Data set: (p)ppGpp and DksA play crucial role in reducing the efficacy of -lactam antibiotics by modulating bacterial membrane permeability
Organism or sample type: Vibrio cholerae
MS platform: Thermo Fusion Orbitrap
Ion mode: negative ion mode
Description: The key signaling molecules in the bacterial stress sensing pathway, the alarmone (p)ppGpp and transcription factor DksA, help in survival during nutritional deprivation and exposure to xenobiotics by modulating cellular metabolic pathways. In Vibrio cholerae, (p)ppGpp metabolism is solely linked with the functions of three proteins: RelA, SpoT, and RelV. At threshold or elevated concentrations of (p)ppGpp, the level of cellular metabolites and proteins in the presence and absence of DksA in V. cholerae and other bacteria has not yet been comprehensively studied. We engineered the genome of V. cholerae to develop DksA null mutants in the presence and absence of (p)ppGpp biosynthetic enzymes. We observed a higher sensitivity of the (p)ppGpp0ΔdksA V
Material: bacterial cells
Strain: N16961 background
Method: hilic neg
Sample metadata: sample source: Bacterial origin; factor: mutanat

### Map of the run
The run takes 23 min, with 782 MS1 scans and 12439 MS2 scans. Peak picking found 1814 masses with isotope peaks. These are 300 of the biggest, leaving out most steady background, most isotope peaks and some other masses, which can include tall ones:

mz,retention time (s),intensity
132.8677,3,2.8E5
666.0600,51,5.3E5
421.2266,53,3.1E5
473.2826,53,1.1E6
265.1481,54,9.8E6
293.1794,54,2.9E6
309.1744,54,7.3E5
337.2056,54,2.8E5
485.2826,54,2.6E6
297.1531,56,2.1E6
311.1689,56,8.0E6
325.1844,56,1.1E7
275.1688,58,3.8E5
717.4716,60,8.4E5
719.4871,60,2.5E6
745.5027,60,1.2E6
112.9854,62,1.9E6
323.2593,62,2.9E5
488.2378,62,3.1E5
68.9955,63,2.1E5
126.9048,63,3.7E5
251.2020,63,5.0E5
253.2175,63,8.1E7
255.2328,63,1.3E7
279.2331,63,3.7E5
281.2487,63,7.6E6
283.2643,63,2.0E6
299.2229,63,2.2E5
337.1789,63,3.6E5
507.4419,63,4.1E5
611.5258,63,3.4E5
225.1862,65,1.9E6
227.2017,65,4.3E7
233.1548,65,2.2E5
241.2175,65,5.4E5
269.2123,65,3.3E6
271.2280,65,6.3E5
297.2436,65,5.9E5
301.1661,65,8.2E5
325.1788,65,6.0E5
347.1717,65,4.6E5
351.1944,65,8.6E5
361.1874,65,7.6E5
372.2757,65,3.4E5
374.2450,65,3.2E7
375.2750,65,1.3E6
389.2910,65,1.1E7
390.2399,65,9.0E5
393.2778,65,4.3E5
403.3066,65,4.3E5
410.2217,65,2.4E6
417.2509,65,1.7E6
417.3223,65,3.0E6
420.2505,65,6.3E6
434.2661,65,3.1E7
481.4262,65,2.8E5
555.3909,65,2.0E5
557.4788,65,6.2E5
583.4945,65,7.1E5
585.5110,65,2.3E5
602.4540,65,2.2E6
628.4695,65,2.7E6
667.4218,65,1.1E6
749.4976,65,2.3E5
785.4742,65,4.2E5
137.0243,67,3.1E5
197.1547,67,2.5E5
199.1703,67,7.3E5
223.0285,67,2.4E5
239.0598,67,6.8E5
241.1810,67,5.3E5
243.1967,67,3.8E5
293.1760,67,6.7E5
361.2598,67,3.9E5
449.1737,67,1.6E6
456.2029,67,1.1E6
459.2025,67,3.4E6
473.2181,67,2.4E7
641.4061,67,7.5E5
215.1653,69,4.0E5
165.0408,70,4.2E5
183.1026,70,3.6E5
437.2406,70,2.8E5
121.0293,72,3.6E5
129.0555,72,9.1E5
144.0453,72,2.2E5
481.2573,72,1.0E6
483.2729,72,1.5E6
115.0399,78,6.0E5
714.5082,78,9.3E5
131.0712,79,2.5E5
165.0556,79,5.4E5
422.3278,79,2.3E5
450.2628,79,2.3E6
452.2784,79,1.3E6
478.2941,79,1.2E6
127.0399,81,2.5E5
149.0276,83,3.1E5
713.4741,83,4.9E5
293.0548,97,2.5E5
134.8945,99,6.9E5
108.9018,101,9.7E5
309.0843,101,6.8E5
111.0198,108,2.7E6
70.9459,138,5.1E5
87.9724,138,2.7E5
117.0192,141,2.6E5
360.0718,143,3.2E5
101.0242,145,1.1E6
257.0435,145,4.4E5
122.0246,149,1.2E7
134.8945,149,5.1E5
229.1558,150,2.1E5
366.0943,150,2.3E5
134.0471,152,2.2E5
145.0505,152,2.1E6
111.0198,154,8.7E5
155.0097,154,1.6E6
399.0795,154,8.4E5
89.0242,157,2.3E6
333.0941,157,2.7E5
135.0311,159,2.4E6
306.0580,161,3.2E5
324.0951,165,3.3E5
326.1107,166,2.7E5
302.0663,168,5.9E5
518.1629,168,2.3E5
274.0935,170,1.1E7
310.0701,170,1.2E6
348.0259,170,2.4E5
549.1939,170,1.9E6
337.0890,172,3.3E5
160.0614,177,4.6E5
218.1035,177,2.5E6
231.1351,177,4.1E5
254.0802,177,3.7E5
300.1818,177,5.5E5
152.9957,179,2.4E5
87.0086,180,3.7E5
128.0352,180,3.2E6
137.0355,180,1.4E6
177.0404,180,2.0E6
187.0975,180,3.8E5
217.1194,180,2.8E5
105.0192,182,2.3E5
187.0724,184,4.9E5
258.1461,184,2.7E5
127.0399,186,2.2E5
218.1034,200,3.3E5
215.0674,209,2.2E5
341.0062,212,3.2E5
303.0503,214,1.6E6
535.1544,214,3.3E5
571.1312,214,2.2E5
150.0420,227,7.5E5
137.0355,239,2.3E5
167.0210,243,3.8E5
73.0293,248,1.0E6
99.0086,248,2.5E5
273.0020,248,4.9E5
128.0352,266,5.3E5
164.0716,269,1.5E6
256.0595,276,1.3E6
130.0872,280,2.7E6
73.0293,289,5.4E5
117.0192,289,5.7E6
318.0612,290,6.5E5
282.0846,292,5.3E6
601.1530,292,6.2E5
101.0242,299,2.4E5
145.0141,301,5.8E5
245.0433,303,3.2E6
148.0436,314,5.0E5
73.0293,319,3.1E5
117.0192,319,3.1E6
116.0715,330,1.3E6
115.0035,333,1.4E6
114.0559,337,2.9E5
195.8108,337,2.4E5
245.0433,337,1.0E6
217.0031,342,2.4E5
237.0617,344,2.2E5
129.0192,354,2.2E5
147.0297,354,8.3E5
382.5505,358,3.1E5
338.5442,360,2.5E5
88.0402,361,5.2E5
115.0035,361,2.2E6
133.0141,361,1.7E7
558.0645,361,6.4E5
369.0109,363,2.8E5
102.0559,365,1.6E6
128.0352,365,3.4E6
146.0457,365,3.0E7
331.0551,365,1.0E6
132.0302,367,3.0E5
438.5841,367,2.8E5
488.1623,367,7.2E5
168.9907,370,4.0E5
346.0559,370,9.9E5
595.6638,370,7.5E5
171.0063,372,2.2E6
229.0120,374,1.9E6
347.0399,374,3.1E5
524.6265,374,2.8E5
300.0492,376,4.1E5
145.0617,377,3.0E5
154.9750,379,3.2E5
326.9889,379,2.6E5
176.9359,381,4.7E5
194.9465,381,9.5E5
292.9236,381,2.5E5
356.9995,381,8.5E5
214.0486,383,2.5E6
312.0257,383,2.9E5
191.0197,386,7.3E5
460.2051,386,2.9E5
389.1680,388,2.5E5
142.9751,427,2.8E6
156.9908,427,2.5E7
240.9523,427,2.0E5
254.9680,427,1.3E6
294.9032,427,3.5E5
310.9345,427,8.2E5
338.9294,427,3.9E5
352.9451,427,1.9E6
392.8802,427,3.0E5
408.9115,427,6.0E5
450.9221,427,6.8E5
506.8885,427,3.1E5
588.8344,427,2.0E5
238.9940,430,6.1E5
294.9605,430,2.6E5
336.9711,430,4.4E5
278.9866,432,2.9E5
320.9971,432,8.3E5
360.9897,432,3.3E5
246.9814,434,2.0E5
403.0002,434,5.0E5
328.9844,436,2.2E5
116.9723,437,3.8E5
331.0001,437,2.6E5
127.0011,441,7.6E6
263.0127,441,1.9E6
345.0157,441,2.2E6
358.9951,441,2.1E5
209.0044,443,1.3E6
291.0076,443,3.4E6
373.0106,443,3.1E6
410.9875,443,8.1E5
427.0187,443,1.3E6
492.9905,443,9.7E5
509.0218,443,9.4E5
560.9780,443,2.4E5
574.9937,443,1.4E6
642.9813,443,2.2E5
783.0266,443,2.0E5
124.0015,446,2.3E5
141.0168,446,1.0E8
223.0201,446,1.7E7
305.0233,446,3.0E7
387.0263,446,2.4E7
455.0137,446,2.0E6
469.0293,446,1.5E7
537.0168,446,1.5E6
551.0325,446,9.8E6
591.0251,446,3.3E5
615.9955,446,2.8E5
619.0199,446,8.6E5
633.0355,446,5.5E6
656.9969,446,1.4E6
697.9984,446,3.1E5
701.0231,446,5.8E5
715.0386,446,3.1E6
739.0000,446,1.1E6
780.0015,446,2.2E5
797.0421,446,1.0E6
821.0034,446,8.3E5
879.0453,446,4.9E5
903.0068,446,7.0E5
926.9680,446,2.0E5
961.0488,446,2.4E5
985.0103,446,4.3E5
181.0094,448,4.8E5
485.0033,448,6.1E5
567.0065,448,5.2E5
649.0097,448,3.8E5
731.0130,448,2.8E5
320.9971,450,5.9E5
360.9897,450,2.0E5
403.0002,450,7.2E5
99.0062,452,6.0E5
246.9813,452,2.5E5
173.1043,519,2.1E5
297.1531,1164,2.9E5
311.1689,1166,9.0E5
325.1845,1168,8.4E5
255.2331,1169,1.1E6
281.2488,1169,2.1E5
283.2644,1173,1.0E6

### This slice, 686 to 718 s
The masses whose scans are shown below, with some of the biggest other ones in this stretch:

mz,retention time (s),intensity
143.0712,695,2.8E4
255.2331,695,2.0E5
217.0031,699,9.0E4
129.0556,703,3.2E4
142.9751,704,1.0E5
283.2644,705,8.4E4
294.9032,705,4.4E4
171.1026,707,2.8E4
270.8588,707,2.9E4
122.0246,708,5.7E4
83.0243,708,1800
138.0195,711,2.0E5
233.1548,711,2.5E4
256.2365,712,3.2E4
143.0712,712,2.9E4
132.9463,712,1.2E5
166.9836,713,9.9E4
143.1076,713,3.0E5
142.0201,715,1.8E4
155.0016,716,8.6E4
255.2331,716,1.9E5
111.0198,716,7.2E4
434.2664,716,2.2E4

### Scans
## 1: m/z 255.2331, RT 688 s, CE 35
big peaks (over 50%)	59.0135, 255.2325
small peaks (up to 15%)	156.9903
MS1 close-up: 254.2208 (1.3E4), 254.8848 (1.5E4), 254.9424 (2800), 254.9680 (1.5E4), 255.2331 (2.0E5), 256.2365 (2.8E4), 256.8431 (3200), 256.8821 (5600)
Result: Ion C16H31O2-, likely [M-H]- of C16H32O2; structure open. Likely class: Fatty Acyls.
Fragment ions: 255.2325 precursor; 59.0135 C2H3O2-

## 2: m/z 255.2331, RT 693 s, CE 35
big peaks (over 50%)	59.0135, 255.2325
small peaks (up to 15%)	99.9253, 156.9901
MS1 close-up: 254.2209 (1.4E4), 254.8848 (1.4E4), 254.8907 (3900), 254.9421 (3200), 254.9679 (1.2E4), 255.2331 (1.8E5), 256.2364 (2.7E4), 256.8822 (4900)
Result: The ion is C16H31O2-.
Candidates for C16H32O2 [M-H]-, with the chance of each: Tetradecyl acetate, CCCCCCCCCCCCCCOC(C)=O 14%; tetradecan-2-yl acetate, CCCCCCCCCCCCC(C)OC(C)=O 4%; tetradecan-5-yl acetate, CCCCCCCCCC(CCCC)OC(C)=O 3%; tetradecan-6-yl acetate, CCCCCCCCC(CCCCC)OC(C)=O 3%; tetradecan-7-yl acetate, CCCCCCCC(CCCCCC)OC(C)=O 3%; something else 73%
Fragment ions: 255.2325 precursor; 59.0135 C2H3O2-

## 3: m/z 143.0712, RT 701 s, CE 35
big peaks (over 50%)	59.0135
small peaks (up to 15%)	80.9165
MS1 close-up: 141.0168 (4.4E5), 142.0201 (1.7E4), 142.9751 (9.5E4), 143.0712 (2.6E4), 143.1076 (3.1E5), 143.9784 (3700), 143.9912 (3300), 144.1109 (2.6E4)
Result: Ion C7H11O3-, likely [M-H]- of C7H12O3; structure open. The spectrum may be mixed.
Fragment ions: 59.0135 C2H3O2-

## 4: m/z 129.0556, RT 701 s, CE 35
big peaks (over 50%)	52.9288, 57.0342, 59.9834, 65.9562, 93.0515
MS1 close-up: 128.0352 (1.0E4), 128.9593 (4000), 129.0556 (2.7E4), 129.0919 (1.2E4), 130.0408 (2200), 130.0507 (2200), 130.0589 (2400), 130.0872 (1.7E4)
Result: The ion is C6H9O3-. Some main peaks are unassigned, so the spectrum may be mixed.

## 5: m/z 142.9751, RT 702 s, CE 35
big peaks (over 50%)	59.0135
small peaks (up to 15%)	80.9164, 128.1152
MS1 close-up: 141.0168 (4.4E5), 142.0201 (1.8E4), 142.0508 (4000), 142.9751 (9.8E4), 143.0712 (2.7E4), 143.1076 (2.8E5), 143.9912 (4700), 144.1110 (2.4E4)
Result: Tentative composition C2H4ClO5-. Another ion of the same compound would help confirm this. The spectrum may be mixed.

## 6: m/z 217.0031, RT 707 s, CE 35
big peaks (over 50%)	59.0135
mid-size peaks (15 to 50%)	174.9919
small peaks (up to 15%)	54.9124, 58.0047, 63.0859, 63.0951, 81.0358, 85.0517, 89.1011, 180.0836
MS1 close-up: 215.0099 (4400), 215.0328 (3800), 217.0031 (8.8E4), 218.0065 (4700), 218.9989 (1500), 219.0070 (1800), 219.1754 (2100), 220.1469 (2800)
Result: Neutral losses: C2H2O to 174.9919. Ranked ion formulas (unconfirmed): C5H5N4O4S- 0.24; C4H11O6P2- 0.24. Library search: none.

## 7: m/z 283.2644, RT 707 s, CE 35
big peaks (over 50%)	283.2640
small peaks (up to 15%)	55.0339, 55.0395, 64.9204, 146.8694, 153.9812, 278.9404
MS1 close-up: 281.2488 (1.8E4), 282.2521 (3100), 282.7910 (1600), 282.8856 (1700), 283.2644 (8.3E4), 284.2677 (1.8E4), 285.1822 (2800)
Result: Tentative composition C18H35O2-.

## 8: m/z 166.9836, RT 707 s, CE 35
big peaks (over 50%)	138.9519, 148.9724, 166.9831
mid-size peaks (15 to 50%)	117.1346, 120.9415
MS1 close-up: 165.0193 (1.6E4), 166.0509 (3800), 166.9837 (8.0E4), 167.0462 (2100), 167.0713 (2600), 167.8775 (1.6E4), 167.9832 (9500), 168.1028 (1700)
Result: Reads as inorganic or metal-containing ion.

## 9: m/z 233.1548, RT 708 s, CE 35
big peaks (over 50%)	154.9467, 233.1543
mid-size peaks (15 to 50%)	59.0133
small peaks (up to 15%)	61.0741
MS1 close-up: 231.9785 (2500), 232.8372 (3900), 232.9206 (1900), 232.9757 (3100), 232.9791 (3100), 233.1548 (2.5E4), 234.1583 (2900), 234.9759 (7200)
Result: Tentative composition C15H21O2-.

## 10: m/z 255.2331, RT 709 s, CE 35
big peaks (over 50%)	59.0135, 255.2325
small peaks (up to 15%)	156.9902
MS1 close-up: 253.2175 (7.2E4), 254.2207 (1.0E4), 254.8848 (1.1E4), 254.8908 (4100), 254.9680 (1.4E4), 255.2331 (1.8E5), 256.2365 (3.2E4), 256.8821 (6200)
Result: Ion C16H31O2-, likely [M-H]- of C16H32O2; structure open.
Candidates for C16H32O2 [M-H]-, with the chance of each: Palmitic acid, CCCCCCCCCCCCCCCC(=O)O 35%; Tetradecyl acetate, CCCCCCCCCCCCCCOC(C)=O 11%; something else 54%
Fragment ions: 255.2325 precursor; 59.0135 C2H3O2-

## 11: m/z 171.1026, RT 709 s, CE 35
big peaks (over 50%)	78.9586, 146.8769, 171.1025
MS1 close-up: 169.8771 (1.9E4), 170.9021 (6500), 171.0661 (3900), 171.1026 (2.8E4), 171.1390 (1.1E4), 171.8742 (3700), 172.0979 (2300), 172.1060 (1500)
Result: The ion is C9H15O3-. A better scan would help confirm this.

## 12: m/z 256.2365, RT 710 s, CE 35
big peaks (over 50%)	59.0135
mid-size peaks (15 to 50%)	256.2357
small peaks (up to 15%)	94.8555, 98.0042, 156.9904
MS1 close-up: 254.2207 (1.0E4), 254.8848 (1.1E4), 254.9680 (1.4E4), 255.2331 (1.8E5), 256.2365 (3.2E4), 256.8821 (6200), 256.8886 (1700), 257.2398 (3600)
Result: Ion C16H31O2-, likely [M-H]- of C16H32O2; structure open. What was isolated is the M+1 isotope of that ion.

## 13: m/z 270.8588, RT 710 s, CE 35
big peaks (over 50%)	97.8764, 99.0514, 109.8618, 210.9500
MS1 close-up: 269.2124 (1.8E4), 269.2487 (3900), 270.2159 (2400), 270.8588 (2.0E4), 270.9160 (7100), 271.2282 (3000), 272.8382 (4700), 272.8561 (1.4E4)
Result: Reads as inorganic or metal-containing ion.

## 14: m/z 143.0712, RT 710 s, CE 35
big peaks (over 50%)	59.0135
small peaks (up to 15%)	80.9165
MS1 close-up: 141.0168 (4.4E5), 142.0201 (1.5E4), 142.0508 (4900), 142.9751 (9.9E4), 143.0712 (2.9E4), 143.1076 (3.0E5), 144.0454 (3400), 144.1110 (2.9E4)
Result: Ion C7H11O3-, likely [M-H]- of C7H12O3; structure open. The spectrum may be mixed.
Fragment ions: 59.0135 C2H3O2-

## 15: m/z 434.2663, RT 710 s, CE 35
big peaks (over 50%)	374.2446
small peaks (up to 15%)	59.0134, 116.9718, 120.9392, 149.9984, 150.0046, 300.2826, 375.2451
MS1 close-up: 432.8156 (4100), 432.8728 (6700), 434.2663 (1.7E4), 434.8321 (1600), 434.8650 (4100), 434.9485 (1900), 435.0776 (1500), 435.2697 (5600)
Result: Tentative composition C23H36N3O5-. A better scan would help confirm this.

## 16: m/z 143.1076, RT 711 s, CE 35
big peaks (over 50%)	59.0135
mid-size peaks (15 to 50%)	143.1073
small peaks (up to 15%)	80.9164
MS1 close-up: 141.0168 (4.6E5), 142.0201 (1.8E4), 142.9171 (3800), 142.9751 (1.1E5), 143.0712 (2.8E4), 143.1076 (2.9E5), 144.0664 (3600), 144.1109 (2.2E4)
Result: Ion C8H15O2-, likely [M-H]- of C8H16O2; structure open.
Candidates for C8H16O2 [M-H]-, with the chance of each: Hexyl acetate, CCCCCCOC(C)=O 25%; something else 75%
Fragment ions: 143.1073 precursor; 59.0135 C2H3O2-

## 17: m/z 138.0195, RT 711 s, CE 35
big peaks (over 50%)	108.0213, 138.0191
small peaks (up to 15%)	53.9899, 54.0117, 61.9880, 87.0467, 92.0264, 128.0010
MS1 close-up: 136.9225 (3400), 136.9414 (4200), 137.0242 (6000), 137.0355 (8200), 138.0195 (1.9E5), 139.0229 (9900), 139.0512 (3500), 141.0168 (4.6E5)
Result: The ion is C6H4NO3-.

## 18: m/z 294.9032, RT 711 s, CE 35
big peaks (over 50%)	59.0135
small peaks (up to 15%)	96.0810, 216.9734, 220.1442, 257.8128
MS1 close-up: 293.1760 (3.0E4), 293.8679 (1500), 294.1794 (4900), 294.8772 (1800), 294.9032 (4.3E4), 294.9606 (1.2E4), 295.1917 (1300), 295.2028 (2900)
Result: Likely salt cluster ion: C4H6O8ClK2-. A better scan would help confirm this.

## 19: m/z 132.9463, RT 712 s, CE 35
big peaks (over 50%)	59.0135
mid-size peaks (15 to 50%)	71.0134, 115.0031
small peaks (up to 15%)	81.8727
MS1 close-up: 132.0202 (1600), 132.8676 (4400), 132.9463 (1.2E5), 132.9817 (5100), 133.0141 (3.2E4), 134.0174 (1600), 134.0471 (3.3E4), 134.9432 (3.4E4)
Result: Tentative composition CH3Cl2O3-. Another ion of the same compound would help confirm this. Some main peaks are unassigned, so the spectrum may be mixed.

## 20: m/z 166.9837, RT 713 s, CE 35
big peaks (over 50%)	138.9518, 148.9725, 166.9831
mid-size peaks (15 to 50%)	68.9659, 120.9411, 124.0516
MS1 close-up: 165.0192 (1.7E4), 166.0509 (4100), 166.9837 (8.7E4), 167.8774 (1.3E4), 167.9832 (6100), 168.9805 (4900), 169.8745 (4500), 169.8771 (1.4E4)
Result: Reads as inorganic or metal-containing ion.

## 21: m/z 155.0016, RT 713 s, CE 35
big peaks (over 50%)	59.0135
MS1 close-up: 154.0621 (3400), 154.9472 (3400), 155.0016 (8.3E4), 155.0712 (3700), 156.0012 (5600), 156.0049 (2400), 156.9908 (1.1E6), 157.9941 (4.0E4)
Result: Tentative composition C3H7O5S-. The call may need more than this one scan.
Candidates for C3H8O5S [M-H]-, with the chance of each: LLQ, O=S(=O)(O)CC(O)CO 45%; 2,2-dihydroxypropane-1-sulfonic acid, CC(O)(O)CS(=O)(=O)O 3%; something else 52%
Fragment ions: 59.0135 C2H3O2-

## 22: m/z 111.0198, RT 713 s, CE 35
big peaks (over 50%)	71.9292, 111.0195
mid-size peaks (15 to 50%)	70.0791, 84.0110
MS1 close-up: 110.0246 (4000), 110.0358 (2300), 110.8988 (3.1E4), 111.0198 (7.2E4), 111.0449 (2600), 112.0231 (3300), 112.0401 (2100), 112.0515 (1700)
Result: Tentative composition C4H3N2O2-. Some main peaks are unassigned, so the spectrum may be mixed.

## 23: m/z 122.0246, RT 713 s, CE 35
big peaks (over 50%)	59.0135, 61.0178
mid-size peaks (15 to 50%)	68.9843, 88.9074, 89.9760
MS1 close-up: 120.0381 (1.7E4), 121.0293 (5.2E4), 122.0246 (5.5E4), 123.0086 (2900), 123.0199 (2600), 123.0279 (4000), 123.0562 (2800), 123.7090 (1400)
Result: The ion is C6H4NO2-. A better scan would help confirm this.

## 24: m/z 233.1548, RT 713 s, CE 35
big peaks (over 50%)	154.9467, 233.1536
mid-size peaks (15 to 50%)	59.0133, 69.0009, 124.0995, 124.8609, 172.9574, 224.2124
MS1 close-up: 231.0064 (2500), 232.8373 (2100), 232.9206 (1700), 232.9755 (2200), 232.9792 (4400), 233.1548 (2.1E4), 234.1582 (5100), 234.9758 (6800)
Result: The ion is C15H21O2-. A better scan would help confirm this. Some main peaks are unassigned, so the spectrum may be mixed.

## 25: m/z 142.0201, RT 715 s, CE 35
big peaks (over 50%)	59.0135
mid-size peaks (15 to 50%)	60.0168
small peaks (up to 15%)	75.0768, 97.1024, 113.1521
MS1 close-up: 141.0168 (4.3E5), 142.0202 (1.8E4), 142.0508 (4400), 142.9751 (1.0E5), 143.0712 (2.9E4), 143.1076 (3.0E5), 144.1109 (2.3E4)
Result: No formula scored well. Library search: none.

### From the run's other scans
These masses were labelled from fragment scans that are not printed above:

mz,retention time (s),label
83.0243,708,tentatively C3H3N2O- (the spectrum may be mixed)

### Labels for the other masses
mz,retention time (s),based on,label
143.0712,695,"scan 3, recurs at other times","probably C7H12O3 [M-H]- (the spectrum may be mixed) (perhaps background, or a peak's tail)"
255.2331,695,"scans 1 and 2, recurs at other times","probably C16H32O2 [M-H]- (perhaps background, or a peak's tail)"
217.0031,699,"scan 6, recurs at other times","unassigned (perhaps background, or a peak's tail)"
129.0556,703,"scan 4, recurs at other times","probably C6H9O3- (the spectrum may be mixed) (perhaps background, or a peak's tail)"
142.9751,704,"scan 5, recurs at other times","tentatively C2H4ClO5- (the spectrum may be mixed) (perhaps background, or a peak's tail)"
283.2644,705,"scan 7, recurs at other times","tentatively C18H35O2- (perhaps background, or a peak's tail)"
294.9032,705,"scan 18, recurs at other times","probably a salt cluster ion (perhaps background, or a peak's tail)"
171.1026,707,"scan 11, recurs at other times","probably C9H15O3- (perhaps background, or a peak's tail)"
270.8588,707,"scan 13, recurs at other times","probably an inorganic or metal-containing ion (perhaps background, or a peak's tail)"
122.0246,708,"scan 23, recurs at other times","probably C6H4NO2- (perhaps background, or a peak's tail)"
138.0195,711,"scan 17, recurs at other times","probably C6H4NO3- (perhaps background, or a peak's tail)"
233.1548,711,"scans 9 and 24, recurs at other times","tentatively C15H21O2- (perhaps background, or a peak's tail)"
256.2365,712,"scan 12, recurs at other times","perhaps an isotope peak of C16H31O2- (perhaps background, or a peak's tail)"
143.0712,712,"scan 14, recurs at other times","probably C7H12O3 [M-H]- (the spectrum may be mixed) (perhaps background, or a peak's tail)"
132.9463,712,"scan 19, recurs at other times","tentatively CH3Cl2O3- (the spectrum may be mixed) (perhaps background, or a peak's tail)"
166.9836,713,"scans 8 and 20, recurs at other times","probably an inorganic or metal-containing ion (perhaps background, or a peak's tail)"
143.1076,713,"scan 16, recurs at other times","probably C8H16O2 [M-H]- (perhaps background, or a peak's tail)"
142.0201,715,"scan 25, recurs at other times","unassigned (perhaps background, or a peak's tail)"
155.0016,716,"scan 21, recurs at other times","tentatively C3H7O5S- (perhaps background, or a peak's tail)"
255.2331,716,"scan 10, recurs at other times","probably C16H32O2 [M-H]- (perhaps background, or a peak's tail)"
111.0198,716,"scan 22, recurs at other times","tentatively C4H3N2O2- (the spectrum may be mixed) (perhaps background, or a peak's tail)"
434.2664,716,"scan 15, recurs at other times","tentatively C23H36N3O5- (perhaps background, or a peak's tail)"